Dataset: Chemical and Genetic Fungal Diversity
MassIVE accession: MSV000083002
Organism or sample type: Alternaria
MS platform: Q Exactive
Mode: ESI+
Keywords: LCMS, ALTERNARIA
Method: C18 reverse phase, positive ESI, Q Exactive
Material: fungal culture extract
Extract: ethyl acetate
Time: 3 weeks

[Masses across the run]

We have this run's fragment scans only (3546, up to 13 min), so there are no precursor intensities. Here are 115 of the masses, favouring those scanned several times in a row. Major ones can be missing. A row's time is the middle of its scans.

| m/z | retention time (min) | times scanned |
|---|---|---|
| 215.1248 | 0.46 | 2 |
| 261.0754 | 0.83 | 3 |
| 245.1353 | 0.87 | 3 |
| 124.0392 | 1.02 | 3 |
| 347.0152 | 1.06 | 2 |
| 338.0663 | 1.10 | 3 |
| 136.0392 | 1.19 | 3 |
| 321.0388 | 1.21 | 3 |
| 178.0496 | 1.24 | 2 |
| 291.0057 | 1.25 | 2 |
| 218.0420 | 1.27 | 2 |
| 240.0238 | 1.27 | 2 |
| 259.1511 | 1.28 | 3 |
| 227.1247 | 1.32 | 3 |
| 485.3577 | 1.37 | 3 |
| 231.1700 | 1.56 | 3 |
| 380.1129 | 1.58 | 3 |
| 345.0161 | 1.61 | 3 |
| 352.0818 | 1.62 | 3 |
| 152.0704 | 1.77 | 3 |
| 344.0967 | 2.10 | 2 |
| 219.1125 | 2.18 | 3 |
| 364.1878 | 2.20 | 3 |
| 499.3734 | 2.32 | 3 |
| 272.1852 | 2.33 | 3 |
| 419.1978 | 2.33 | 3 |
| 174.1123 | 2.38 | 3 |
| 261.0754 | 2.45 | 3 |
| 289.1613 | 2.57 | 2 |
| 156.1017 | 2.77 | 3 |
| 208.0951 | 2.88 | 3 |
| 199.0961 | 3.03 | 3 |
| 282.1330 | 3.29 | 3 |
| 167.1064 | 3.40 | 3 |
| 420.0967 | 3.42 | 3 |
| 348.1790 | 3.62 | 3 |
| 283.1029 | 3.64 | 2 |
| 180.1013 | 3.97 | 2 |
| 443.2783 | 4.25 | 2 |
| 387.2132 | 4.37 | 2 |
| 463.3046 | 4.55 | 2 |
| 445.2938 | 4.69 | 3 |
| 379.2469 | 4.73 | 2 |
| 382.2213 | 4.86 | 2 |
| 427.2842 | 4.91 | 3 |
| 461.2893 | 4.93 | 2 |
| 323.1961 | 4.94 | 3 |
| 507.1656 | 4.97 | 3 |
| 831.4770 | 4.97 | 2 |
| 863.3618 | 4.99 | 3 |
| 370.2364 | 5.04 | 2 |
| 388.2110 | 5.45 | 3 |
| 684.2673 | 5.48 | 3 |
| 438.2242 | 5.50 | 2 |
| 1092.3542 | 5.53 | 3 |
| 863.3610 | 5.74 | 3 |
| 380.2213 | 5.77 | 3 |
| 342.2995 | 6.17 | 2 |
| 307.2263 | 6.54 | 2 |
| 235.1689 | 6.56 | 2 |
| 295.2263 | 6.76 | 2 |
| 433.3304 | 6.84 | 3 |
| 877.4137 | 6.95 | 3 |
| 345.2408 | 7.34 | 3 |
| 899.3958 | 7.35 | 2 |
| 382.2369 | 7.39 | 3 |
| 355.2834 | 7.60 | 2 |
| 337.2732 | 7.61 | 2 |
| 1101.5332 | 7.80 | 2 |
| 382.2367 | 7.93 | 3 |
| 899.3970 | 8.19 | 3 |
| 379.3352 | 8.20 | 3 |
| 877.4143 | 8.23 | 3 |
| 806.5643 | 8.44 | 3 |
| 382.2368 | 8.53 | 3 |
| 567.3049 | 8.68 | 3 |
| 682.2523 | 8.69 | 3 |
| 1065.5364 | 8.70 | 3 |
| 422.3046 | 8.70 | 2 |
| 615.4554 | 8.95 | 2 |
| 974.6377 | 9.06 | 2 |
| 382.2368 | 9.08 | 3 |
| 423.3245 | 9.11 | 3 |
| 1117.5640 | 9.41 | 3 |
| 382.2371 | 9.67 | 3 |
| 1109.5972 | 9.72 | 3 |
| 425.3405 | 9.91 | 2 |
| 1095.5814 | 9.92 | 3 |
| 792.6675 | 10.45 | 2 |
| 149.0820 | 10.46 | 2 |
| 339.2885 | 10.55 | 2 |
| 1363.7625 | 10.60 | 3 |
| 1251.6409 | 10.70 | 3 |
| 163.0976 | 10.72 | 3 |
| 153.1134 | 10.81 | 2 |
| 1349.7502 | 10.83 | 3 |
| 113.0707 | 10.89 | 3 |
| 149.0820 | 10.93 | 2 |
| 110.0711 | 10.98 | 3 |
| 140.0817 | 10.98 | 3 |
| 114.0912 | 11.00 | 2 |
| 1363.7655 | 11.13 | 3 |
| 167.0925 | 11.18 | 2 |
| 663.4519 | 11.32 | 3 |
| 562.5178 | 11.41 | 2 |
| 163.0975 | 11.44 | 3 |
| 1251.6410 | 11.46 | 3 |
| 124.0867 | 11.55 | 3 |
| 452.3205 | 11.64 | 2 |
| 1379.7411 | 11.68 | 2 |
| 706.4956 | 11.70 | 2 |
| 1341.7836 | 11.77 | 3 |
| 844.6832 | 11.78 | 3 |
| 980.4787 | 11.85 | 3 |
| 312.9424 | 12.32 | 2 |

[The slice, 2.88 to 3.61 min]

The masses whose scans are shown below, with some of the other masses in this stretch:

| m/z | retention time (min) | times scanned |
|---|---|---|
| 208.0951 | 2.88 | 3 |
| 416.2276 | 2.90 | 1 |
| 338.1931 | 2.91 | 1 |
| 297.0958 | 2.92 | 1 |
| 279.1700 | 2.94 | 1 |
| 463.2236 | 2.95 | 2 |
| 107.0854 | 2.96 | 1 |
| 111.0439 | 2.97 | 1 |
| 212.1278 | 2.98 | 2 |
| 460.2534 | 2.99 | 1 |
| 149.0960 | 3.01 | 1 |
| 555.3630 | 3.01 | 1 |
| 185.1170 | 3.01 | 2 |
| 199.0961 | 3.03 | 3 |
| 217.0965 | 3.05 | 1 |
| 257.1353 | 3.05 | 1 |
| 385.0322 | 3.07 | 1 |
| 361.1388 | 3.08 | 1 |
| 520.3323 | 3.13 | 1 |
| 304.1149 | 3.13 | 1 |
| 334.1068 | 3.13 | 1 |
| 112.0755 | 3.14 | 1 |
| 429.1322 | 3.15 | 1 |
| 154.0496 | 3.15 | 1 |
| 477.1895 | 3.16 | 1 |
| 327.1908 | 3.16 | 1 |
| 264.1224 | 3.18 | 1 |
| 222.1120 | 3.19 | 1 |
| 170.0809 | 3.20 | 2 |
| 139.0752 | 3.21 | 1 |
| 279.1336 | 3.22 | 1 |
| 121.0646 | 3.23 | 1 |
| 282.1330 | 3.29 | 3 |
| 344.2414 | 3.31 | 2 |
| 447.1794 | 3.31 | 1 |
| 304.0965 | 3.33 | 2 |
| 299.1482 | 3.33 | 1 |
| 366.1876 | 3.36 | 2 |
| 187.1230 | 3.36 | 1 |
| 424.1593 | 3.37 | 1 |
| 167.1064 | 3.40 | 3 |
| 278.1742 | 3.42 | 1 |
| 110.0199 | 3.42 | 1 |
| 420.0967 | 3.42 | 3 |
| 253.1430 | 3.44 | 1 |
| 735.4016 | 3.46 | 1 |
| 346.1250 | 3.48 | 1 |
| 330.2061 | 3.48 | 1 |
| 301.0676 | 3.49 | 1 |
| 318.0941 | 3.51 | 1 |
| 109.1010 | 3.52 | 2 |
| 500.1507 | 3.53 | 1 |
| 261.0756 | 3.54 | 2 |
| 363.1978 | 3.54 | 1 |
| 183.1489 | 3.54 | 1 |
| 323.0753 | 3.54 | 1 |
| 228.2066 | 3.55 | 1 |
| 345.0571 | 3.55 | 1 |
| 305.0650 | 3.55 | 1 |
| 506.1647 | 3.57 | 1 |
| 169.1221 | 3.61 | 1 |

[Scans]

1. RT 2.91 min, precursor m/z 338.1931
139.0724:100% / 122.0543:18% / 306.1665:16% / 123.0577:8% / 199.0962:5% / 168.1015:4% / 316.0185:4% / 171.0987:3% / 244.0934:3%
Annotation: Tentative composition C16H29NNaO5+. Estimated probability 0.51.
Annotated peaks:
139.0724 C6H12NaO2+
168.1015 C9H14NO2+
199.0962 C10H15O4+
306.1665 C15H25NNaO4+ (CH4O lost)

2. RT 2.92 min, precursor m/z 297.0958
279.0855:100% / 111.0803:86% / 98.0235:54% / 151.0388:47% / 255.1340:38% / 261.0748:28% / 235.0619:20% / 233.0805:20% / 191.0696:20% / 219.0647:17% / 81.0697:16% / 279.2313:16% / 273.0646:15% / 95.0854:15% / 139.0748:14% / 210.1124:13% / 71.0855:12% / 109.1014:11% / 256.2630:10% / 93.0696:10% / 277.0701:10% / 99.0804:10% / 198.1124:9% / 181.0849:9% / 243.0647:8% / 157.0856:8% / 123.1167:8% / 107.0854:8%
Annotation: Tentative composition C14H17O7+. Estimated probability 0.59.
Annotated peaks:
71.0855 C5H11+
81.0697 C6H9+
93.0696 C7H9+
95.0854 C7H11+
99.0804 C6H11O+
107.0854 C8H11+
109.1014 C8H13+
111.0803 C7H11O+
139.0748 C8H11O2+
151.0388 C8H7O3+
157.0856 C8H13O3+
181.0849 C10H13O3+
191.0696 C11H11O3+
219.0647 C12H11O4+ (C2H6O3 lost)
233.0805 C13H13O4+ (CH2O2 + H2O lost)
243.0647 C14H11O4+ (3 H2O lost)
261.0748 C14H13O5+ (2 H2O lost)
279.0855 C14H15O6+ (H2O lost)

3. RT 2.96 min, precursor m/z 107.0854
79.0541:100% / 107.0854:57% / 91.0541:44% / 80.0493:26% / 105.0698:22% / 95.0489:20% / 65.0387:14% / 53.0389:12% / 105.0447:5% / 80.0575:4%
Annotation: The ion is C8H11+. Estimated probability 1.00.
Structure candidates for C8H12O [M+H-H2O]+, most likely first:
2,5-dimethylcyclohexa-2,4-dien-1-ol, CC1=CC=C(C)C(O)C1 (7%)
1,5-dimethylcyclohexa-2,4-dien-1-ol, CC1=CC=CC(C)(O)C1 (6%)
1,4-dimethylcyclohexa-2,4-dien-1-ol, CC1=CCC(C)(O)C=C1 (5%)
other (82%)
Annotated peaks:
53.0389 C4H5+ (C4H6 lost)
65.0387 C5H5+ (C3H6 lost)
79.0541 C6H7+ (C2H4 lost)
91.0541 C7H7+ (CH4 lost)
107.0854 C8H11+ precursor

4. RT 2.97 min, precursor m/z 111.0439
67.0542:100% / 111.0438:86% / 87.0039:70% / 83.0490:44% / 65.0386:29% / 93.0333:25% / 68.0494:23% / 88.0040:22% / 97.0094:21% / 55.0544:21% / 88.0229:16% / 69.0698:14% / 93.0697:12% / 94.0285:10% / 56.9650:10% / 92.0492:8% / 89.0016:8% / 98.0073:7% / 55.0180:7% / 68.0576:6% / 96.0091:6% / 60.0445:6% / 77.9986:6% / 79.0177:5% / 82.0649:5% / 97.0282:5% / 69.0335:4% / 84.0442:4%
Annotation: The ion is C6H7O2+. Estimated probability 1.00.
Annotated peaks:
55.0180 C3H3O+ (C3H4O lost)
55.0544 C4H7+ (C2O2 lost)
65.0386 C5H5+ (CH2O2 lost)
67.0542 C5H7+ (CO2 lost)
69.0335 C4H5O+ (C2H2O lost)
79.0177 C5H3O+ (CH4O lost)
83.0490 C5H7O+ (CO lost)
93.0333 C6H5O+ (H2O lost)
97.0282 C5H5O2+ (CH2 lost)
111.0438 C6H7O2+ precursor

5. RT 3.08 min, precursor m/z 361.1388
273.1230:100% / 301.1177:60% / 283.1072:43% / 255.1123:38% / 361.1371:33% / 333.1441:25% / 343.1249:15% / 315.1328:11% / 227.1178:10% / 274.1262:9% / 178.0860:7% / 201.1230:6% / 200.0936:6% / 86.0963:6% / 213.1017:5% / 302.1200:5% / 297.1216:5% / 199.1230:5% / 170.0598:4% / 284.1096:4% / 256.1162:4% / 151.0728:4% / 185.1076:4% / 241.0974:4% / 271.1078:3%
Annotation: C18H21N2O6+; most likely C18H20N2O6 as [M+H]+. No structure assigned. Estimated probability 0.97.
Structure candidates for C18H20N2O6 [M+H]+, most likely first:
CC1=C(CCC(=O)O)C(=Cc2[nH]c(C=O)c(C)c2CCC(=O)O)NC1=O (in silico) (9%)
Cc1c(-c2[nH]c(C=O)c(CCC(=O)O)c2C)[nH]c(C=O)c1CCC(=O)O (in silico) (3%)
Cc1c(C=O)[nH]c(-c2[nH]c(C=O)c(C)c2CCC(=O)O)c1CCC(=O)O (in silico) (3%)
other (85%)
Annotated peaks:
86.0963 C5H12N+
170.0598 C11H8NO+
178.0860 C10H12NO2+
199.1230 C13H15N2+
213.1017 C13H13N2O+
227.1178 C14H15N2O+
255.1123 C15H15N2O2+
273.1230 C15H17N2O3+ (C3H4O3 lost)
283.1072 C16H15N2O3+ (C2H6O3 lost)
301.1177 C16H17N2O4+ (C2H4O2 lost)
315.1328 C17H19N2O4+ (CH2O2 lost)
333.1441 C17H21N2O5+ (CO lost)
361.1371 C18H21N2O6+ precursor

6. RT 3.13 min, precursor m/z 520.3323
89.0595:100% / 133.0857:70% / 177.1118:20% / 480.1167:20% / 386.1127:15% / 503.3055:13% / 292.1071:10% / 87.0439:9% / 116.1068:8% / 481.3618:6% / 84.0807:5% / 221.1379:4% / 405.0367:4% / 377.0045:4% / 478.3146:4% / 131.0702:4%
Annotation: The ion is C22H50NO12+. Estimated probability 0.98. Likely class: Organooxygen compounds.
Annotated peaks:
87.0439 C4H7O2+
89.0595 C4H9O2+
133.0857 C6H13O3+
177.1118 C8H17O4+
221.1379 C10H21O5+
503.3055 C22H47O12+ (NH3 lost)

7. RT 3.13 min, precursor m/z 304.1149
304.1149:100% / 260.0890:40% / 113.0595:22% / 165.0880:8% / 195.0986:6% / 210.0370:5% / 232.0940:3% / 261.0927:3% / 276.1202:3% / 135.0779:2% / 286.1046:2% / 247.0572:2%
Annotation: C14H19NNaO5+; most likely C14H19NO5 as [M+Na]+. No structure assigned. Estimated probability 0.94.
Annotated peaks:
113.0595 C6H9O2+
135.0779 C7H12NaO+
165.0880 C8H14NaO2+
195.0986 C9H16NaO3+
210.0370 C7H9NNaO5+ (C7H10 lost)
232.0940 C11H15NNaO3+ (C3H4O2 lost)
260.0890 C12H15NNaO4+ (C2H4O lost)
276.1202 C13H19NNaO4+ (CO lost)
286.1046 C14H17NNaO4+ (H2O lost)
304.1149 C14H19NNaO5+ precursor

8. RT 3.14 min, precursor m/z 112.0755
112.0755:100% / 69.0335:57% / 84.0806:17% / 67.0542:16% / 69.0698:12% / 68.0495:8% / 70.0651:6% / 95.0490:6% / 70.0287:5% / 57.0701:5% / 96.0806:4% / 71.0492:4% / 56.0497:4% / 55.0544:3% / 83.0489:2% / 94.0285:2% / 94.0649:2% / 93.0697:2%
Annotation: The ion is C6H10NO+. Estimated probability 1.00.
Structure candidates for C6H9NO [M+H]+, most likely first:
N-Vinyl-2-pyrrolidone, C=CN1CCCC1=O (13%)
other (87%)
Annotated peaks:
55.0544 C4H7+ (C2H3NO lost)
56.0497 C3H6N+ (C3H4O lost)
57.0701 C4H9+ (C2HNO lost)
67.0542 C5H7+ (CH3NO lost)
68.0495 C4H6N+ (C2H4O lost)
69.0335 C4H5O+ (C2H5N lost)
69.0698 C5H9+ (HNCO lost)
70.0287 C3H4NO+ (C3H6 lost)
70.0651 C4H8N+ (C2H2O lost)
71.0492 C4H7O+ (C2H3N lost)
83.0489 C5H7O+ (CH3N lost)
84.0806 C5H10N+ (CO lost)
95.0490 C6H7O+ (NH3 lost)
112.0755 C6H10NO+ precursor

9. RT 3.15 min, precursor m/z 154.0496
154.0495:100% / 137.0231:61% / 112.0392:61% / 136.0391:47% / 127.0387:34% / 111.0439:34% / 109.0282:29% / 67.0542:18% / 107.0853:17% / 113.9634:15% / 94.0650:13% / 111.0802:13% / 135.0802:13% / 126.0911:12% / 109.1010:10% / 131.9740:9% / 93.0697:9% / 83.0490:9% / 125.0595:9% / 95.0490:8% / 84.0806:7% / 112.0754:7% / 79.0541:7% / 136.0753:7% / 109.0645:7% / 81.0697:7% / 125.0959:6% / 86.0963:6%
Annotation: The ion is C7H8NO3+. Estimated probability 1.00.
Annotated peaks:
67.0542 C5H7+ (C2HNO3 lost)
79.0541 C6H7+ (CHNO3 lost)
83.0490 C5H7O+ (C2HNO2 lost)
95.0490 C6H7O+ (CHNO2 lost)
109.0282 C6H5O2+ (CH3NO lost)
111.0439 C6H7O2+ (HNCO lost)
112.0392 C5H6NO2+ (C2H2O lost)
127.0387 C6H7O3+ (HCN lost)
136.0391 C7H6NO2+ (H2O lost)
137.0231 C7H5O3+ (NH3 lost)
154.0495 C7H8NO3+ precursor

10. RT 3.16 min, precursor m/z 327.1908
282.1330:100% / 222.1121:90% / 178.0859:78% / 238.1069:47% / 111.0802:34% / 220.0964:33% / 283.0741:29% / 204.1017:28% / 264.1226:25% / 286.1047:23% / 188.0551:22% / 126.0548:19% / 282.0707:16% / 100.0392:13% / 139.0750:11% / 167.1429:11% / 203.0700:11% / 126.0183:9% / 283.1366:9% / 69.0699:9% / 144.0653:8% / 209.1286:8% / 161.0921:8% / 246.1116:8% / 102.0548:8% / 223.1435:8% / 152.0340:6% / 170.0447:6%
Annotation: Precursor loses C2H7N to 282.1330. By mass alone: 170.0447 C7H8NO4+, 167.1429 C11H19O+, 161.0921 C6H13N2O3+, 144.0653 C6H10NO3+, 126.0548 C6H8NO2+, 126.0183 C5H4NO3+, 111.0802 C7H11O+, 102.0548 C4H8NO2+, 100.0392 C4H6NO2+, 69.0699 C5H9+. Formula candidates: C16H27N2O5+, score 0.27. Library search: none.

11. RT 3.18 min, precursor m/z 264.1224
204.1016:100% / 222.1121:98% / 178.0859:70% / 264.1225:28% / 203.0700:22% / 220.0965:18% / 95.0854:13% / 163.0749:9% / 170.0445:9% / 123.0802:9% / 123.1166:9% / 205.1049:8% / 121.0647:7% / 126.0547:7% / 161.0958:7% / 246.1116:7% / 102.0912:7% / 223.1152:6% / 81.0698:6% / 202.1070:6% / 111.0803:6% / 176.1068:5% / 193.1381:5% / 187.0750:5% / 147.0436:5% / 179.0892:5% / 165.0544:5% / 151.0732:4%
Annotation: The ion is C14H18NO4+. Estimated probability 1.00.
Annotated peaks:
81.0698 C6H9+
95.0854 C7H11+
102.0912 C5H12NO+
111.0803 C7H11O+
121.0647 C8H9O+
123.0802 C8H11O+
123.1166 C9H15+
126.0547 C6H8NO2+
147.0436 C9H7O2+
161.0958 C11H13O+
163.0749 C10H11O2+
165.0544 C9H9O3+ (C5H9NO lost)
170.0445 C7H8NO4+ (C7H10 lost)
176.1068 C11H14NO+ (C3H4O3 lost)
178.0859 C10H12NO2+ (C4H6O2 lost)
187.0750 C12H11O2+ (C2H7NO2 lost)
203.0700 C12H11O3+ (C2H7NO lost)
204.1016 C12H14NO2+ (C2H4O2 lost)
220.0965 C12H14NO3+ (C2H4O lost)
222.1121 C12H16NO3+ (C2H2O lost)
246.1116 C14H16NO3+ (H2O lost)
264.1225 C14H18NO4+ precursor

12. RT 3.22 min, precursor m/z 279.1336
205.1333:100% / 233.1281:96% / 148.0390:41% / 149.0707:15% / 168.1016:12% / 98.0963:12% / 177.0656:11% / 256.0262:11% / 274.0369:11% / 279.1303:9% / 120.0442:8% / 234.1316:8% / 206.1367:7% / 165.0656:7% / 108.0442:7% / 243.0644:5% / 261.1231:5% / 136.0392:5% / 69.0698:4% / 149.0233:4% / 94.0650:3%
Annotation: Tentative composition C14H19N2O4+. Estimated probability 0.69.
Annotated peaks:
69.0698 C5H9+
98.0963 C6H12N+
108.0442 C6H6NO+
120.0442 C7H6NO+
136.0392 C7H6NO2+
148.0390 C8H6NO2+
149.0233 C8H5O3+
149.0707 C8H9N2O+
165.0656 C8H9N2O2+
168.1016 C9H14NO2+
177.0656 C9H9N2O2+
205.1333 C12H17N2O+ (C2H2O3 lost)
233.1281 C13H17N2O2+ (CH2O2 lost)
261.1231 C14H17N2O3+ (H2O lost)
279.1303 C14H19N2O4+ precursor

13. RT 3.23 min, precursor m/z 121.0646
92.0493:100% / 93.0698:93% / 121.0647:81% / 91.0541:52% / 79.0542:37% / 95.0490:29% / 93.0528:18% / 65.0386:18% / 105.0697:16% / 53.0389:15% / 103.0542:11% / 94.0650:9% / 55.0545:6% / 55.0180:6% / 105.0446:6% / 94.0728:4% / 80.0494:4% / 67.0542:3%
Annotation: The ion is C8H9O+. Estimated probability 1.00.
Annotated peaks:
53.0389 C4H5+ (C4H4O lost)
55.0180 C3H3O+ (C5H6 lost)
55.0545 C4H7+ (C4H2O lost)
65.0386 C5H5+ (C3H4O lost)
79.0542 C6H7+ (C2H2O lost)
91.0541 C7H7+ (CH2O lost)
93.0698 C7H9+ (CO lost)
95.0490 C6H7O+ (C2H2 lost)
103.0542 C8H7+ (H2O lost)
121.0647 C8H9O+ precursor

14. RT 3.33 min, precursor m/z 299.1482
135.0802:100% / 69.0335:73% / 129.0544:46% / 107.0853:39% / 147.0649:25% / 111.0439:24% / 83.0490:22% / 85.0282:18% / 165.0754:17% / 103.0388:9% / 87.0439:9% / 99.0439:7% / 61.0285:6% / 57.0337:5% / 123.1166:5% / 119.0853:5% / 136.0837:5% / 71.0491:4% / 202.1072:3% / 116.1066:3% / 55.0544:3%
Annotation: C15H23O6+; most likely C15H22O6 as [M+H]+. No structure assigned. Estimated probability 0.98.
Structure candidates for C15H22O6 [M+H]+, most likely first:
Cc1ccc(C2OCC(O)C(C(O)C(O)CO)O2)cc1C (14%)
Cc1ccc(C2OC(CO)C(O)C(C(O)CO)O2)cc1C (11%)
Cc1ccc(C2OCC(O)C(C(O)C(O)CO)O2)c(C)c1 (5%)
other (70%)
Annotated peaks:
57.0337 C3H5O+
61.0285 C2H5O2+
69.0335 C4H5O+
71.0491 C4H7O+
83.0490 C5H7O+
85.0282 C4H5O2+
87.0439 C4H7O2+
99.0439 C5H7O2+
103.0388 C4H7O3+
107.0853 C8H11+
111.0439 C6H7O2+
119.0853 C9H11+
123.1166 C9H15+
129.0544 C6H9O3+
135.0802 C9H11O+
147.0649 C6H11O4+
165.0754 C6H13O5+

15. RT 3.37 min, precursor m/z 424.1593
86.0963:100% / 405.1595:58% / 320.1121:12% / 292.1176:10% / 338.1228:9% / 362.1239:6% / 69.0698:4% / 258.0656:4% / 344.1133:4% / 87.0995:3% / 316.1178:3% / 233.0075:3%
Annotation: C20H26NO9+; most likely C20H25NO9 as [M+H]+. No structure assigned. Estimated probability 0.94.
Annotated peaks:
69.0698 C5H9+
86.0963 C5H12N+
292.1176 C15H18NO5+
320.1121 C16H18NO6+
338.1228 C16H20NO7+ (C4H6O2 lost)
362.1239 C18H20NO7+ (C2H6O2 lost)

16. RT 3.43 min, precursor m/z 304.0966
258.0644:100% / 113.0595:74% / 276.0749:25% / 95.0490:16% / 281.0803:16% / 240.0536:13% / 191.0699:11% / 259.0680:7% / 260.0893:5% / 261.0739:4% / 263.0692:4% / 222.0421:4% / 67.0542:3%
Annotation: By mass alone: 113.0595 C6H9O2+, 95.0490 C6H7O+. No formula scored well. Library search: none.

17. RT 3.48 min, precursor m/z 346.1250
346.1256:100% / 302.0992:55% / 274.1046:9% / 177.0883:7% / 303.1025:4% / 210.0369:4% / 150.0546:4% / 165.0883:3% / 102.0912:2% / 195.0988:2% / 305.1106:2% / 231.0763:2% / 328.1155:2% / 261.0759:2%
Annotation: Tentative composition C16H21NNaO6+. Estimated probability 0.57.
Annotated peaks:
102.0912 C5H12NO+
150.0546 C8H8NO2+
165.0883 C8H14NaO2+
177.0883 C9H14NaO2+
195.0988 C9H16NaO3+
210.0369 C7H9NNaO5+
274.1046 C13H17NNaO4+ (C3H4O2 lost)
302.0992 C14H17NNaO5+ (C2H4O lost)
346.1256 C16H21NNaO6+ precursor

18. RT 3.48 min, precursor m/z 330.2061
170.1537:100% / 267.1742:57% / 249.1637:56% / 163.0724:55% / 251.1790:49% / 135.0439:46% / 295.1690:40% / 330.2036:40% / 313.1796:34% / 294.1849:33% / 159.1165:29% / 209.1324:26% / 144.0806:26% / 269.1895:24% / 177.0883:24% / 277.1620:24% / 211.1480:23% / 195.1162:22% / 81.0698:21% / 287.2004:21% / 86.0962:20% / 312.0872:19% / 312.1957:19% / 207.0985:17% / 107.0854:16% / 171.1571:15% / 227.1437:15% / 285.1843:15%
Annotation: The ion is C20H28NO3+. Estimated probability 0.95.
Annotated peaks:
81.0698 C6H9+
107.0854 C8H11+
135.0439 C8H7O2+
159.1165 C12H15+
170.1537 C10H20NO+
195.1162 C15H15+
209.1324 C16H17+
211.1480 C16H19+
249.1637 C19H21+
251.1790 C19H23+ (CH5NO3 lost)
267.1742 C19H23O+ (CH5NO2 lost)
269.1895 C19H25O+ (CH3NO2 lost)
285.1843 C19H25O2+ (CH3NO lost)
287.2004 C19H27O2+ (HNCO lost)
294.1849 C20H24NO+ (2 H2O lost)
295.1690 C20H23O2+ (H2O + NH3 lost)
312.1957 C20H26NO2+ (H2O lost)
313.1796 C20H25O3+ (NH3 lost)
330.2036 C20H28NO3+ precursor

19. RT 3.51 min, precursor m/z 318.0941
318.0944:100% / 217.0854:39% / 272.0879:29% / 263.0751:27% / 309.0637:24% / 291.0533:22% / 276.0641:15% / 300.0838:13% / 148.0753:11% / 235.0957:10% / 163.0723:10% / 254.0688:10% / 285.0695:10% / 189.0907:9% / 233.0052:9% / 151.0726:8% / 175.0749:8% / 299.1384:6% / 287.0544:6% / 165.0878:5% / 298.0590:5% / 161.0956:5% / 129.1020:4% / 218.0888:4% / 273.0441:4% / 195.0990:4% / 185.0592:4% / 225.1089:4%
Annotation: C14H17NNaO6+; most likely C14H17NO6 as [M+Na]+. No structure assigned. Estimated probability 0.91.
Annotated peaks:
148.0753 C9H10NO+
151.0726 C7H12NaO2+
161.0956 C11H13O+
163.0723 C8H12NaO2+
165.0878 C8H14NaO2+
175.0749 C11H11O2+
185.0592 C12H9O2+
189.0907 C12H13O2+
217.0854 C13H13O3+
233.0052 C9H6NaO6+ (C5H11N lost)
235.0957 C13H15O4+ (CH2NNaO2 lost)
263.0751 C11H14NNaO5+•
272.0879 C13H15NNaO4+ (CH2O2 lost)
300.0838 C14H15NNaO5+ (H2O lost)
318.0944 C14H17NNaO6+ precursor

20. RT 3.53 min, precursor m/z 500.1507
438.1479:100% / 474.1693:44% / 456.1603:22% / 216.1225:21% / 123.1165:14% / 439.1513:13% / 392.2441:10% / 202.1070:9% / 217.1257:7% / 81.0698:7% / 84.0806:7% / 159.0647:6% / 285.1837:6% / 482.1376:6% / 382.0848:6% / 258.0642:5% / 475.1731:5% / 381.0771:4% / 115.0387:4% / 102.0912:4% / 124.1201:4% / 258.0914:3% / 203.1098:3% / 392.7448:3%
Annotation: Precursor loses CO2 to 456.1603. By mass alone: 123.1165 C9H15+, 84.0806 C5H10N+, 81.0698 C6H9+. No formula scored well. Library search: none.

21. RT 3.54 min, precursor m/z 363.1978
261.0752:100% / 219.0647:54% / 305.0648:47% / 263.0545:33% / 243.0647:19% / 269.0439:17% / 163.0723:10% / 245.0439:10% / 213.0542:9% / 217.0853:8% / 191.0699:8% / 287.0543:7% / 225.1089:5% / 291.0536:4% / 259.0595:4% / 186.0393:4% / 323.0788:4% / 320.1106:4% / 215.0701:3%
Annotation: The ion is C13H27N6O6+. A better scan would help confirm this. Much of the strong signal is not assigned to this ion.

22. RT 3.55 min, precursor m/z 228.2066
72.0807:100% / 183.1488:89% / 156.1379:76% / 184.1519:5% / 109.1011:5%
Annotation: The ion is C12H26N3O+. Estimated probability 0.92.
Annotated peaks:
72.0807 C4H10N+
109.1011 C8H13+
156.1379 C9H18NO+ (C3H8N2 lost)
183.1488 C10H19N2O+ (C2H7N lost)

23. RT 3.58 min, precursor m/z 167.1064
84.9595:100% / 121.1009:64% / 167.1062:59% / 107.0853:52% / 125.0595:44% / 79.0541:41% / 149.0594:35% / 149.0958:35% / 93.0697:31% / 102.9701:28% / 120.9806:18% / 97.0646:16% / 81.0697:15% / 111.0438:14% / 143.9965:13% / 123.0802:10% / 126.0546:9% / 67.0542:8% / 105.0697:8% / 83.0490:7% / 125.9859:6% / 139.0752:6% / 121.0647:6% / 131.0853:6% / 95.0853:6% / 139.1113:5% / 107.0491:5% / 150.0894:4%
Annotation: C10H15O2+; most likely C10H14O2 as [M+H]+. No structure assigned. Estimated probability 0.75.
Structure candidates for C10H14O2 [M+H]+, most likely first:
Perillic acid, C=C(C)C1CC=C(C(=O)O)CC1 (20%)
myrtenic acid, CC1(C)C2CC=C(C(=O)O)C1C2 (6%)
other (74%)
Annotated peaks:
67.0542 C5H7+
79.0541 C6H7+ (C4H8O2 lost)
81.0697 C6H9+ (C4H6O2 lost)
83.0490 C5H7O+ (C5H8O lost)
93.0697 C7H9+ (C3H6O2 lost)
95.0853 C7H11+ (C3H4O2 lost)
97.0646 C6H9O+ (C4H6O lost)
105.0697 C8H9+ (C2H6O2 lost)
107.0491 C7H7O+ (C3H8O lost)
107.0853 C8H11+ (C2H4O2 lost)
111.0438 C6H7O2+ (C4H8 lost)
121.0647 C8H9O+ (C2H6O lost)
121.1009 C9H13+ (CH2O2 lost)
123.0802 C8H11O+ (C2H4O lost)
125.0595 C7H9O2+ (C3H6 lost)
131.0853 C10H11+ (2 H2O lost)
139.0752 C8H11O2+ (C2H4 lost)
139.1113 C9H15O+ (CO lost)
149.0958 C10H13O+ (H2O lost)
167.1062 C10H15O2+ precursor

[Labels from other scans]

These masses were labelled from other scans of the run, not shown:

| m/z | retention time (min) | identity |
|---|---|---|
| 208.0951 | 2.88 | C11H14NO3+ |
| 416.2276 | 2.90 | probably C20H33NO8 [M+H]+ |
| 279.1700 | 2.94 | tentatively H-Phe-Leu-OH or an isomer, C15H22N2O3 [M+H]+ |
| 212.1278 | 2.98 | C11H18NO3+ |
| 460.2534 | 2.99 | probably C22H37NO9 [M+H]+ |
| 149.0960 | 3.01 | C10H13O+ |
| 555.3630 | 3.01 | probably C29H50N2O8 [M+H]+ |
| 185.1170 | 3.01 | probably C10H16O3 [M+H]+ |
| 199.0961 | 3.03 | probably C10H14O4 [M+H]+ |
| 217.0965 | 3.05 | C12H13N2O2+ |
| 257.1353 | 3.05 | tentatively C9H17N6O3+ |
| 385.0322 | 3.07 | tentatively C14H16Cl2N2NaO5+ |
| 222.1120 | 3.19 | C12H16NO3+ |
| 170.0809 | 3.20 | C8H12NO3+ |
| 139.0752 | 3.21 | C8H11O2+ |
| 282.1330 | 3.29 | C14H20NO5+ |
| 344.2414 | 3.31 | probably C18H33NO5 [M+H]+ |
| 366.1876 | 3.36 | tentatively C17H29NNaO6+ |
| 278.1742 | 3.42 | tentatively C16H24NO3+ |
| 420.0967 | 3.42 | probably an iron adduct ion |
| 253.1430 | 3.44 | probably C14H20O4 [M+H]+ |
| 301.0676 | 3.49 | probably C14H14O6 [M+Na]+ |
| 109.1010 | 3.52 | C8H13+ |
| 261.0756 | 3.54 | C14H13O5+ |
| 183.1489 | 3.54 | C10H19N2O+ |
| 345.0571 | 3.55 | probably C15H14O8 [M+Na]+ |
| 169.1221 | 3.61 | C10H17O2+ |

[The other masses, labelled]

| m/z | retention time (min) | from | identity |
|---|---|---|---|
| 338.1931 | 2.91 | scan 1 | tentatively C16H29NNaO5+ |
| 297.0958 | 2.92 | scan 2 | tentatively C14H17O7+ |
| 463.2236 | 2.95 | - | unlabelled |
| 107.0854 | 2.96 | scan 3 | C8H11+ |
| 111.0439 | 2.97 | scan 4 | C6H7O2+ |
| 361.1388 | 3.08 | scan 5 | probably C18H20N2O6 [M+H]+ |
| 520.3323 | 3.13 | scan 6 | C22H50NO12+ |
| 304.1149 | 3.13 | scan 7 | probably C14H19NO5 [M+Na]+ |
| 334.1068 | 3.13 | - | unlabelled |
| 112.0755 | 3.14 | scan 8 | C6H10NO+ |
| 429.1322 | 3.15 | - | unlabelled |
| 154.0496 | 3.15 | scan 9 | C7H8NO3+ |
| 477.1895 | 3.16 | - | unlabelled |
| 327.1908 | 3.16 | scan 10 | unlabelled |
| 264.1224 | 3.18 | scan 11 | C14H18NO4+ |
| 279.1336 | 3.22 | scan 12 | tentatively C14H19N2O4+ |
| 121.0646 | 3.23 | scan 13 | C8H9O+ |
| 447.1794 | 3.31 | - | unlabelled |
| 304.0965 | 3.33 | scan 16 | unlabelled |
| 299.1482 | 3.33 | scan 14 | probably C15H22O6 [M+H]+ |
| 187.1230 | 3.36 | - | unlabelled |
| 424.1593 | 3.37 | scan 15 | probably C20H25NO9 [M+H]+ |
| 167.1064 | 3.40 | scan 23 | probably C10H14O2 [M+H]+ |
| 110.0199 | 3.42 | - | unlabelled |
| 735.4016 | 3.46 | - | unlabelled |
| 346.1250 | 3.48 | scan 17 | tentatively C16H21NNaO6+ |
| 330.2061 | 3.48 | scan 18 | C20H28NO3+ |
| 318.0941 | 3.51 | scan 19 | probably C14H17NO6 [M+Na]+ |
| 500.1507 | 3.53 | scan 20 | unlabelled |
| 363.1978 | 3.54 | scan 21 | probably C13H27N6O6+ (the spectrum may be mixed) |
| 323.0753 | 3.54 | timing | probably [M+H]+ of the molecule that gives 345.0571 (C15H14O8) |
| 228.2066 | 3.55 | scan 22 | C12H26N3O+ |
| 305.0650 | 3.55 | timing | probably [M+H-H2O]+ of the molecule that gives 345.0571 (C15H14O8) |
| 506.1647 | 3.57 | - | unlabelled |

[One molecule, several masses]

- At 3.55 min, 3 masses probably come from one molecule, C15H14O8: 345.0571 [M+Na]+, 323.0753 [M+H]+ and 305.0650 [M+H-H2O]+.